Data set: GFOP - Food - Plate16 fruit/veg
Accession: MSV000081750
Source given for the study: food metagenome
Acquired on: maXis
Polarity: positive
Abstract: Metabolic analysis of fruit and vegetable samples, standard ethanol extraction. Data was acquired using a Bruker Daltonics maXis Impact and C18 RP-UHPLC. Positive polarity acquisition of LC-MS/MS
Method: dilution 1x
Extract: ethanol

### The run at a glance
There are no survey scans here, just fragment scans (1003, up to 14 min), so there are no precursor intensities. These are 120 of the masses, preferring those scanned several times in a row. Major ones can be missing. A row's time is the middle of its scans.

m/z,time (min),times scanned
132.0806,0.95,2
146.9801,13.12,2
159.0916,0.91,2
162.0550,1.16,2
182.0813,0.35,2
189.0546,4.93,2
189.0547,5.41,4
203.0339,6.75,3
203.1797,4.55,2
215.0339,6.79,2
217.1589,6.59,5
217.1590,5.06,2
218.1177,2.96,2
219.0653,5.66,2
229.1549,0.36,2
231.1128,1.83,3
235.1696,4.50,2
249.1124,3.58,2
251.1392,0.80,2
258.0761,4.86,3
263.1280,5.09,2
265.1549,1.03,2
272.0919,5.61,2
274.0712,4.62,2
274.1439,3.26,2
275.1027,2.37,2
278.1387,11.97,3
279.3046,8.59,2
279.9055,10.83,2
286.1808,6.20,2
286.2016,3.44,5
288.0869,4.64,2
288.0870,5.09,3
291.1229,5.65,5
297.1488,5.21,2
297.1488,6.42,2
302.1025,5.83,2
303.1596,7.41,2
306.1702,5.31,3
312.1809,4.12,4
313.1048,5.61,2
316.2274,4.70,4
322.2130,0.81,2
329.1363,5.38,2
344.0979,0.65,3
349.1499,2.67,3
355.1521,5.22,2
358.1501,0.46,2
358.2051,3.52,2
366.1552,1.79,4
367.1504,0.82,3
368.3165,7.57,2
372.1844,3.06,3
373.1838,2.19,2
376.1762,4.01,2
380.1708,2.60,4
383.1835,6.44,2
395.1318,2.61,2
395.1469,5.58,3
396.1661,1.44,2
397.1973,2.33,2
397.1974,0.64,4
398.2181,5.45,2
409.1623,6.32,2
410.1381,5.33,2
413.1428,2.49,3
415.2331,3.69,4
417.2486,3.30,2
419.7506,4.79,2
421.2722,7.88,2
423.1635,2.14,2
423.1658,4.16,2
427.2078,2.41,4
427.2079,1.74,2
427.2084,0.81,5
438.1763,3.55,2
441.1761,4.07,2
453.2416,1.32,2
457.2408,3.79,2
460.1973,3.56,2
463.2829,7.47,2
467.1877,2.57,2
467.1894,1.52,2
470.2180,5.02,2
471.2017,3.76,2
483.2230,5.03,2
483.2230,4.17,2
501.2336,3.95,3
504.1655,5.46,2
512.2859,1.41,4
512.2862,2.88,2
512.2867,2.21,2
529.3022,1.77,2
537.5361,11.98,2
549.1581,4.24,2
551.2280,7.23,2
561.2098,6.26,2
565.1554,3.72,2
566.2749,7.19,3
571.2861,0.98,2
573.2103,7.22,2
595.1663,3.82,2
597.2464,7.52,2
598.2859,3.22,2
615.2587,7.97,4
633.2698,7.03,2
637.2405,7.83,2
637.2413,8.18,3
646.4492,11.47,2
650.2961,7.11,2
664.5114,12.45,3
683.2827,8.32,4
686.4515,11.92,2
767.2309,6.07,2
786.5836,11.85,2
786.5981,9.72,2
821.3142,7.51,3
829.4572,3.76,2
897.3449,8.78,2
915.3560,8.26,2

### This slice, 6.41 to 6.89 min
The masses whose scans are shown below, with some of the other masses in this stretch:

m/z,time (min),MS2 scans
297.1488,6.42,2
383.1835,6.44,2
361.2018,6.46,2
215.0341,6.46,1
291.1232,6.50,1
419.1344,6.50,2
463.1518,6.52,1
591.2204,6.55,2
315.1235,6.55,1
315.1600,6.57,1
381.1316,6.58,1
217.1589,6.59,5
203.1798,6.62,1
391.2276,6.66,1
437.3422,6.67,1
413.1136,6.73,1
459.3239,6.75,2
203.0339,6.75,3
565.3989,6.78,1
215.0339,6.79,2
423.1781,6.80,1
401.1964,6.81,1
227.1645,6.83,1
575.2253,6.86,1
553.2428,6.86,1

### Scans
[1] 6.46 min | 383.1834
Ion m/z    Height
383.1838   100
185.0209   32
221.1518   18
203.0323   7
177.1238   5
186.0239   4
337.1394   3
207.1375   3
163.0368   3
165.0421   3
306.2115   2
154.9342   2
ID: Likely formula C21H28O5 ([M+Na]+, ion C21H28NaO5+). Class: Coumarins and derivatives.
Structure candidates for C21H28O5 [M+Na]+, most likely first: 7'-O-Ethylmarmi, CCOC(C)(C)C(O)CCC(C)=CCOc1ccc2ccc(=O)oc2c1: 0.45 | CCOC(CCC(C)=CCOc1ccc2ccc(=O)oc2c1)C(C)(C)O (in silico): 0.03 | none of these: 0.52
Peaks: 383.1838 = C21H28NaO5+ precursor | 221.1518 = C12H22NaO2+ (loss of C9H6O3) | 207.1375 = C13H19O2+ (loss of C8H9NaO3) | 203.0323 = C9H8NaO4+ (loss of C12H20O) | 185.0209 = C9H6NaO3+ (loss of C12H22O2) | 163.0368 = C7H8NaO3+

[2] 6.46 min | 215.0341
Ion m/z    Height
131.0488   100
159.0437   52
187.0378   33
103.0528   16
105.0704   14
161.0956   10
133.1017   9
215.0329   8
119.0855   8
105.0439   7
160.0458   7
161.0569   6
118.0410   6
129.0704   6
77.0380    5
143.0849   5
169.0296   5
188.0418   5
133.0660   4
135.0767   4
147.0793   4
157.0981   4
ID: Likely formula C12H6O4 ([M+H]+, ion C12H7O4+).
Peaks: 215.0329 = C12H7O4+ precursor | 187.0378 = C11H7O3+ (loss of CO) | 159.0437 = C10H7O2+ (loss of C2O2) | 131.0488 = C9H7O+ (loss of C3O3)

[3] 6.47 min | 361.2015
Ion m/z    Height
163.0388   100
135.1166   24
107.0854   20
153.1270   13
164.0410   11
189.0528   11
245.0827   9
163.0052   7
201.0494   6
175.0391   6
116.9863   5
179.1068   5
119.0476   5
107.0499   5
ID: Comes out with scan 1, and the two masses fit one molecule, C21H28O5, as [M+Na]+ there and [M+H]+ here. The ion is then C21H29O5+.
Structure candidates for C21H28O5 [M+H]+, most likely first: 7'-O-Ethylmarmi, CCOC(C)(C)C(O)CCC(C)=CCOc1ccc2ccc(=O)oc2c1: 0.50 | CCOC(CCC(C)=CCOc1ccc2ccc(=O)oc2c1)C(C)(C)O (in silico): 0.03 | none of these: 0.47
Peaks: 179.1068 = C11H15O2+ (loss of C10H14O3) | 175.0391 = C10H7O3+ (loss of C11H22O2) | 163.0388 = C9H7O3+ (loss of C12H22O2) | 153.1270 = C10H17O+ | 135.1166 = C10H15+ | 107.0854 = C8H11+ | 107.0499 = C7H7O+

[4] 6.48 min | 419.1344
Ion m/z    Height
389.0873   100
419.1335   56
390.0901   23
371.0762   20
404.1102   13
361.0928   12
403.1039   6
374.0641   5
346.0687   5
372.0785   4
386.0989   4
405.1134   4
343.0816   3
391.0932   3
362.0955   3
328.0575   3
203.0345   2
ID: [M+H]+ of C21H22O9; a weak lead is 7-Hydroxy-3,3',4',5,6,8-hexamethoxyflavone, COc1ccc(-c2oc3c(OC)c(O)c(OC)c(OC)c3c(=O)c2OC)cc1OC or something close to it. Class: Flavonoids.
Peaks: 419.1335 = C21H23O9+ precursor | 404.1102 = C20H20O9+• | 389.0873 = C19H17O9+ (loss of C2H6) | 371.0762 = C19H15O8+ | 361.0928 = C18H17O8+ (loss of C3H6O)

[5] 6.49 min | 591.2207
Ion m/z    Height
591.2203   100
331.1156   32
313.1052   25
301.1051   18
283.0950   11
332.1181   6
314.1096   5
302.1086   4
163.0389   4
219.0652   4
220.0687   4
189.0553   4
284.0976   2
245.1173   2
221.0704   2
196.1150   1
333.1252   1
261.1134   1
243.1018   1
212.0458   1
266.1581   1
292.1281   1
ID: Likely formula C31H36O10 ([M+Na]+, ion C31H36NaO10+).
Peaks: 591.2203 = C31H36NaO10+ precursor | 331.1156 = C16H20NaO6+ | 313.1052 = C16H18NaO5+ | 301.1051 = C15H18NaO5+ | 245.1173 = C15H17O3+ | 219.0652 = C12H11O4+ | 189.0553 = C11H9O3+ | 163.0389 = C9H7O3+

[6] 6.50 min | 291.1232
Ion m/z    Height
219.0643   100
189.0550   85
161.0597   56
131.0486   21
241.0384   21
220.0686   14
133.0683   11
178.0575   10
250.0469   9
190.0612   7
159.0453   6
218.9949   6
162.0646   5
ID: Likely formula C16H18O5 ([M+H]+, ion C16H19O5+). Class: Coumarins and derivatives.
Structure candidates, most likely first: Isosibiricin, COc1cc(OC)c2ccc(=O)oc2c1CC(=O)C(C)C as [M+H]+: 0.10 | Sibiricin, COc1cc(OC)c2ccc(=O)oc2c1CC1OC1(C)C as [M+H]+: 0.04 | Isomexoticin, COc1cc(OC)c2ccc(=O)oc2c1CC(O)C(C)(C)O as [M+H-H2O]+: 0.03 | none of these: 0.83
Peaks: 219.0643 = C12H11O4+ (loss of C4H8O) | 189.0550 = C11H9O3+ (loss of C5H10O2) | 161.0597 = C10H9O2+ (loss of C6H10O3) | 131.0486 = C9H7O+ (loss of C7H12O4)

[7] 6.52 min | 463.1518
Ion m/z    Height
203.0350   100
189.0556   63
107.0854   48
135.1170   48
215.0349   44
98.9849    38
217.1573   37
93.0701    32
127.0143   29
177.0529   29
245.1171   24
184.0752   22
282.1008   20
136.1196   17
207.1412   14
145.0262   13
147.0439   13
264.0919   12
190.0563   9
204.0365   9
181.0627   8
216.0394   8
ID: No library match. No confident formula. By mass alone: 135.1170 C10H15+, 107.0854 C8H11+, 93.0701 C7H9+.

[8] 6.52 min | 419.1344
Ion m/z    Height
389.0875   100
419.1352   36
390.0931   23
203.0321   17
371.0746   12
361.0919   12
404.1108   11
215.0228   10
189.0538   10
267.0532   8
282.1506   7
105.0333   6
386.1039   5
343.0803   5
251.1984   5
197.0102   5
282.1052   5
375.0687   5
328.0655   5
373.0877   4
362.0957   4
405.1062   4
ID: [M+H]+ of C21H22O9; a weak lead is 7-Hydroxy-3,3',4',5,6,8-hexamethoxyflavone, COc1ccc(-c2oc3c(OC)c(O)c(OC)c(OC)c3c(=O)c2OC)cc1OC or something close to it. Class: Flavonoids.
Peaks: 419.1352 = C21H23O9+ precursor | 404.1108 = C20H20O9+• | 389.0875 = C19H17O9+ (loss of C2H6) | 371.0746 = C19H15O8+ | 361.0919 = C18H17O8+ (loss of C3H6O) | 343.0803 = C18H15O7+ (loss of C3H8O2) | 189.0538 = C11H9O3+ | 105.0333 = C7H5O+

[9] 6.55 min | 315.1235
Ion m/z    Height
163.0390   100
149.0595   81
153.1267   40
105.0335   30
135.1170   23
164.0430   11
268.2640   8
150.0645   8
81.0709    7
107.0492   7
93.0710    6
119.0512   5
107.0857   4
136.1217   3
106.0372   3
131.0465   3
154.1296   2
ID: Likely formula C18H18O5 ([M+H]+, ion C18H19O5+).
Structure candidates for C18H18O5 [M+H]+, most likely first: Diethylene glycol dibenzoate, O=C(OCCOCCOC(=O)c1ccccc1)c1ccccc1: 0.10 | none of these: 0.90
Peaks: 163.0390 = C9H7O3+ (loss of C9H12O2) | 149.0595 = C9H9O2+ (loss of C9H10O3) | 135.1170 = C10H15+ (loss of C8H4O5) | 107.0492 = C7H7O+ | 105.0335 = C7H5O+

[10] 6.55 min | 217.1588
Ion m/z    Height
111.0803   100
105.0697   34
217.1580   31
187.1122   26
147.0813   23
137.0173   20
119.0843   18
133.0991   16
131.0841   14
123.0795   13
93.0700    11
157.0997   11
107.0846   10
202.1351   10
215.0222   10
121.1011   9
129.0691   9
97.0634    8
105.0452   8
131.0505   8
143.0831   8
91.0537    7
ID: Ion formula C15H21O+; adduct and structure open. A better scan would help confirm this.
Peaks: 217.1580 = C15H21O+ precursor | 202.1351 = C14H18O+• | 187.1122 = C13H15O+ (loss of C2H6) | 129.0691 = C10H9+ (loss of C5H12O) | 123.0795 = C8H11O+ (loss of C7H10) | 121.1011 = C9H13+ (loss of C6H8O) | 111.0803 = C7H11O+ (loss of C8H10) | 107.0846 = C8H11+ (loss of C7H10O) | 105.0697 = C8H9+ (loss of C7H12O) | 93.0700 = C7H9+ (loss of C8H12O) | 91.0537 = C7H7+ (loss of C8H14O)

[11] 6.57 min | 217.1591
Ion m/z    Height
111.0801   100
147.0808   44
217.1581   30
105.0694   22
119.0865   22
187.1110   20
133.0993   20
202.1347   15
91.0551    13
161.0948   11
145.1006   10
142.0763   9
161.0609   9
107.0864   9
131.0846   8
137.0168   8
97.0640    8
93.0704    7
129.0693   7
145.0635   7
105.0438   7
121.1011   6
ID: Ion formula C15H21O+; adduct and structure open.
Peaks: 217.1581 = C15H21O+ precursor | 202.1347 = C14H18O+• | 187.1110 = C13H15O+ (loss of C2H6) | 147.0808 = C10H11O+ (loss of C5H10) | 145.1006 = C11H13+ (loss of C4H8O) | 131.0846 = C10H11+ (loss of C5H10O) | 129.0693 = C10H9+ (loss of C5H12O) | 121.1011 = C9H13+ (loss of C6H8O) | 111.0801 = C7H11O+ (loss of C8H10) | 105.0694 = C8H9+ (loss of C7H12O) | 97.0640 = C6H9O+ (loss of C9H12) | 93.0704 = C7H9+ (loss of C8H12O) | 91.0551 = C7H7+ (loss of C8H14O)

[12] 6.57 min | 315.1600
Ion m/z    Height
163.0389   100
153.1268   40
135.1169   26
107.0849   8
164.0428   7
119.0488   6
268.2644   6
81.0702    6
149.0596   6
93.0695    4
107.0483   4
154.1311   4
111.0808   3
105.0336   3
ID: Likely formula C19H22O4 ([M+H]+, ion C19H23O4+).
Structure candidates, most likely first: CC(=CCOc1ccc2ccc(=O)oc2c1)CCC1OC1(C)C as [M+H]+: 0.06 | Marmin, CC(=CCOc1ccc2ccc(=O)oc2c1)CCC(O)C(C)(C)O as [M+H-H2O]+: 0.06 | C=C(C)C(O)CCC(C)=CCOc1ccc2ccc(=O)oc2c1 as [M+H]+: 0.06 | 7-(8-hydroxy-3,7-dimethylocta-2,6-dienoxy)chromen-2-one, CC(=CCCC(C)=CCOc1ccc2ccc(=O)oc2c1)CO as [M+H]+: 0.03 | none of these: 0.79
Peaks: 163.0389 = C9H7O3+ (loss of C10H16O) | 153.1268 = C10H17O+ (loss of C9H6O3) | 149.0596 = C9H9O2+ (loss of C10H14O2) | 135.1169 = C10H15+ (loss of C9H8O4) | 119.0488 = C8H7O+ (loss of C11H16O3) | 107.0849 = C8H11+ | 93.0695 = C7H9+ | 81.0702 = C6H9+

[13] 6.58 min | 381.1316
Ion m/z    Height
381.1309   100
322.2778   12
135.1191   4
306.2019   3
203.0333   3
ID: Ion formula C20H22NaO6+; adduct and structure open. This ion alone may not settle the call.

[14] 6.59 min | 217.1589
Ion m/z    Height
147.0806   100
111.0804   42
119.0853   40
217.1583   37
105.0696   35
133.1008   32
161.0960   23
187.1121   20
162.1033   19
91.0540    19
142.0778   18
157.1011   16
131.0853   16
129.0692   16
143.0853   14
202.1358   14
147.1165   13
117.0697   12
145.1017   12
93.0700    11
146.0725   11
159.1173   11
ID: Ion formula C15H21O+; adduct and structure open.
Peaks: 217.1583 = C15H21O+ precursor | 202.1358 = C14H18O+• | 187.1121 = C13H15O+ (loss of C2H6) | 162.1033 = C11H14O+• | 161.0960 = C11H13O+ (loss of C4H8) | 159.1173 = C12H15+ (loss of C3H6O) | 157.1011 = C12H13+ (loss of C3H8O) | 147.1165 = C11H15+ (loss of C4H6O) | 147.0806 = C10H11O+ (loss of C5H10) | 146.0725 = C10H10O+• | 145.1017 = C11H13+ (loss of C4H8O) | 143.0853 = C11H11+ (loss of C4H10O) | 142.0778 = C11H10+• | 133.1008 = C10H13+ (loss of C5H8O) | 131.0853 = C10H11+ (loss of C5H10O) | 129.0692 = C10H9+ (loss of C5H12O) | 119.0853 = C9H11+ (loss of C6H10O) | 117.0697 = C9H9+ (loss of C6H12O) | 111.0804 = C7H11O+ (loss of C8H10) | 105.0696 = C8H9+ (loss of C7H12O) | 93.0700 = C7H9+ (loss of C8H12O) | 91.0540 = C7H7+ (loss of C8H14O)

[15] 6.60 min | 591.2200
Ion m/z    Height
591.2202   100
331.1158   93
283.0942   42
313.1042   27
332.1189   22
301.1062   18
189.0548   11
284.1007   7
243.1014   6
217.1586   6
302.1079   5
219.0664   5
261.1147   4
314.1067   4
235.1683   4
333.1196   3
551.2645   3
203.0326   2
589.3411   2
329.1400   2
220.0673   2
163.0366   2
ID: Likely formula C31H36O10 ([M+Na]+, ion C31H36NaO10+).
Peaks: 591.2202 = C31H36NaO10+ precursor | 331.1158 = C16H20NaO6+ | 313.1042 = C16H18NaO5+ | 301.1062 = C17H17O5+ | 283.0942 = C15H16NaO4+ | 243.1014 = C15H15O3+ | 217.1586 = C15H21O+ | 189.0548 = C11H9O3+

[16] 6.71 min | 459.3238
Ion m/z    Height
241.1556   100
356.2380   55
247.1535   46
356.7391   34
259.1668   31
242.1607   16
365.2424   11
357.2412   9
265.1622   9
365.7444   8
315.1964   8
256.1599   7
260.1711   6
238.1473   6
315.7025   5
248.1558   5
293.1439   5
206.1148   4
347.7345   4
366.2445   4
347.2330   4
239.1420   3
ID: Best ion formula, uncertain: C27H43N2O4+. A better scan would help confirm this.

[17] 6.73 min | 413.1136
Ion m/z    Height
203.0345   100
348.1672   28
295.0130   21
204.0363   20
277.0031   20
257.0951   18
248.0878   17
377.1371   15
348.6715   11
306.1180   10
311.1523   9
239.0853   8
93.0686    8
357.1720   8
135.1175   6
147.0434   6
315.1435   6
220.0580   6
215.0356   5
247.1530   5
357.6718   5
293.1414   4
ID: Best ion formula, uncertain: C21H23ClNaO5+.
Peaks: 377.1371 = C21H22NaO5+ (loss of HCl) | 295.0130 = C15H9ClNaO3+ (loss of C6H14O2) | 257.0951 = C19H13O+ | 239.0853 = C19H11+ | 203.0345 = C11H7O4+ | 147.0434 = C9H7O2+ | 135.1175 = C10H15+

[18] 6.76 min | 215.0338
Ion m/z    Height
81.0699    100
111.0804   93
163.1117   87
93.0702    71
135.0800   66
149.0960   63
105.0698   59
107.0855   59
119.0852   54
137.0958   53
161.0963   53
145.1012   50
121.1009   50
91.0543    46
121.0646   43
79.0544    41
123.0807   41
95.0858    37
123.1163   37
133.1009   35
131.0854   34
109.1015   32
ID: Ion formula C12H7O4+; adduct and structure open. A better scan would help confirm this. Much of the strong signal is not assigned to this ion.

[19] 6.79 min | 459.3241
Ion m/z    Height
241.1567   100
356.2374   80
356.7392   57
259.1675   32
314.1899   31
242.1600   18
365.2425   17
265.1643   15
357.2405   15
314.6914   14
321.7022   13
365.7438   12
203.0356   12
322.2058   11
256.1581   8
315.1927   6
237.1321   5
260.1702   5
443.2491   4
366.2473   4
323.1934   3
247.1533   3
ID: Best ion formula, uncertain: C27H43N2O4+. A better scan would help confirm this.

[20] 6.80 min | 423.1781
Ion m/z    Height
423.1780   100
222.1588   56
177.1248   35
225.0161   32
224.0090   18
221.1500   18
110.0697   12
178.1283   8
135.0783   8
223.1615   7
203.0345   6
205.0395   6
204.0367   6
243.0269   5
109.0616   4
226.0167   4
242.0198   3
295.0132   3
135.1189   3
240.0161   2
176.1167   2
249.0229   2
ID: Likely formula C23H28O6 ([M+Na]+, ion C23H28NaO6+). Class: Coumarins and derivatives.
Peaks: 423.1780 = C23H28NaO6+ precursor | 243.0269 = C11H8NaO5+ (loss of C12H20O) | 225.0161 = C11H6NaO4+ (loss of C12H22O2) | 221.1500 = C12H22NaO2+ | 203.0345 = C11H7O4+ | 177.1248 = C10H18NaO+ | 135.0783 = C7H12NaO+ | 109.0616 = C5H10NaO+

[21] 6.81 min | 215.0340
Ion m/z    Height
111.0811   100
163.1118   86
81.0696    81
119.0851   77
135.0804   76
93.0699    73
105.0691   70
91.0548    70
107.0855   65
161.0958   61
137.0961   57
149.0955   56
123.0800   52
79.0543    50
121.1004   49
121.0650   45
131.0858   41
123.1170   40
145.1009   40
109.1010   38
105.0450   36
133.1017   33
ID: Ion formula C12H7O4+; adduct and structure open. A better scan would help confirm this. Much of the strong signal is not assigned to this ion.

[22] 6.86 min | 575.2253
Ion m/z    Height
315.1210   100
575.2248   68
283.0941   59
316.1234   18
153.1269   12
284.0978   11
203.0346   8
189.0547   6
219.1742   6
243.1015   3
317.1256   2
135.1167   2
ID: Best ion formula, uncertain: C31H36NaO9+.
Peaks: 575.2248 = C31H36NaO9+ precursor | 315.1210 = C16H20NaO5+ | 283.0941 = C15H16NaO4+ | 219.1742 = C15H23O+ | 203.0346 = C11H7O4+ | 189.0547 = C11H9O3+ | 153.1269 = C10H17O+

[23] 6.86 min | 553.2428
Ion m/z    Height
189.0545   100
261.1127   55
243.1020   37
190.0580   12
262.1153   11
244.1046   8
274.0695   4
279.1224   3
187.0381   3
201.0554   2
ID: Best ion formula, uncertain: C31H37O9+. This ion alone may not settle the call.
Peaks: 261.1127 = C15H17O4+ | 243.1020 = C15H15O3+ | 189.0545 = C11H9O3+

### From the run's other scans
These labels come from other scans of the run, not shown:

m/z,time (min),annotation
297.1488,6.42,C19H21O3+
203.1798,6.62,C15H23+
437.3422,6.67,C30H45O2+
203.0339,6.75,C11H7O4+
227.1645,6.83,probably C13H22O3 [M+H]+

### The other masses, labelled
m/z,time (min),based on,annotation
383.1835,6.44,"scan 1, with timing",probably [M+Na]+ of the molecule that gives 361.2018 (C21H28O5)
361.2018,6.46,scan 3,probably C21H28O5 [M+H]+
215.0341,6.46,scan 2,probably C12H6O4 [M+H]+
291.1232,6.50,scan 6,probably C16H18O5 [M+H]+
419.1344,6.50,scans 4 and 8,"tentatively 7-Hydroxy-3,3',4',5,6,8-hexamethoxyflavone or an isomer, C21H22O9 [M+H]+"
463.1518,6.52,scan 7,unknown
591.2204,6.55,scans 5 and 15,probably C31H36O10 [M+Na]+
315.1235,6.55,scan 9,probably C18H18O5 [M+H]+
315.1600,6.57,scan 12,probably C19H22O4 [M+H]+
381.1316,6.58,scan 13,probably C20H22NaO6+
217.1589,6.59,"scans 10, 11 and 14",probably C15H21O+
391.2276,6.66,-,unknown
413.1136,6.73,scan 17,tentatively C21H23ClNaO5+
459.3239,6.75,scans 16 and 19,tentatively C27H43N2O4+
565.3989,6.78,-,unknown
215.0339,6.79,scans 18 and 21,probably C12H7O4+ (the spectrum may be mixed)
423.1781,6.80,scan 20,probably C23H28O6 [M+Na]+
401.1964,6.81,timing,probably [M+H]+ of the molecule that gives 423.1781 (C23H28O6)
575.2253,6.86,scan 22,tentatively C31H36NaO9+
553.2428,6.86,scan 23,tentatively C31H37O9+

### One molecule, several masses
- At 6.46 min, 2 masses probably come from one molecule, C21H28O5: 361.2018 [M+H]+ and 383.1835 [M+Na]+.
- At 6.80 min, 2 masses probably come from one molecule, C23H28O6: 423.1781 [M+Na]+ and 401.1964 [M+H]+.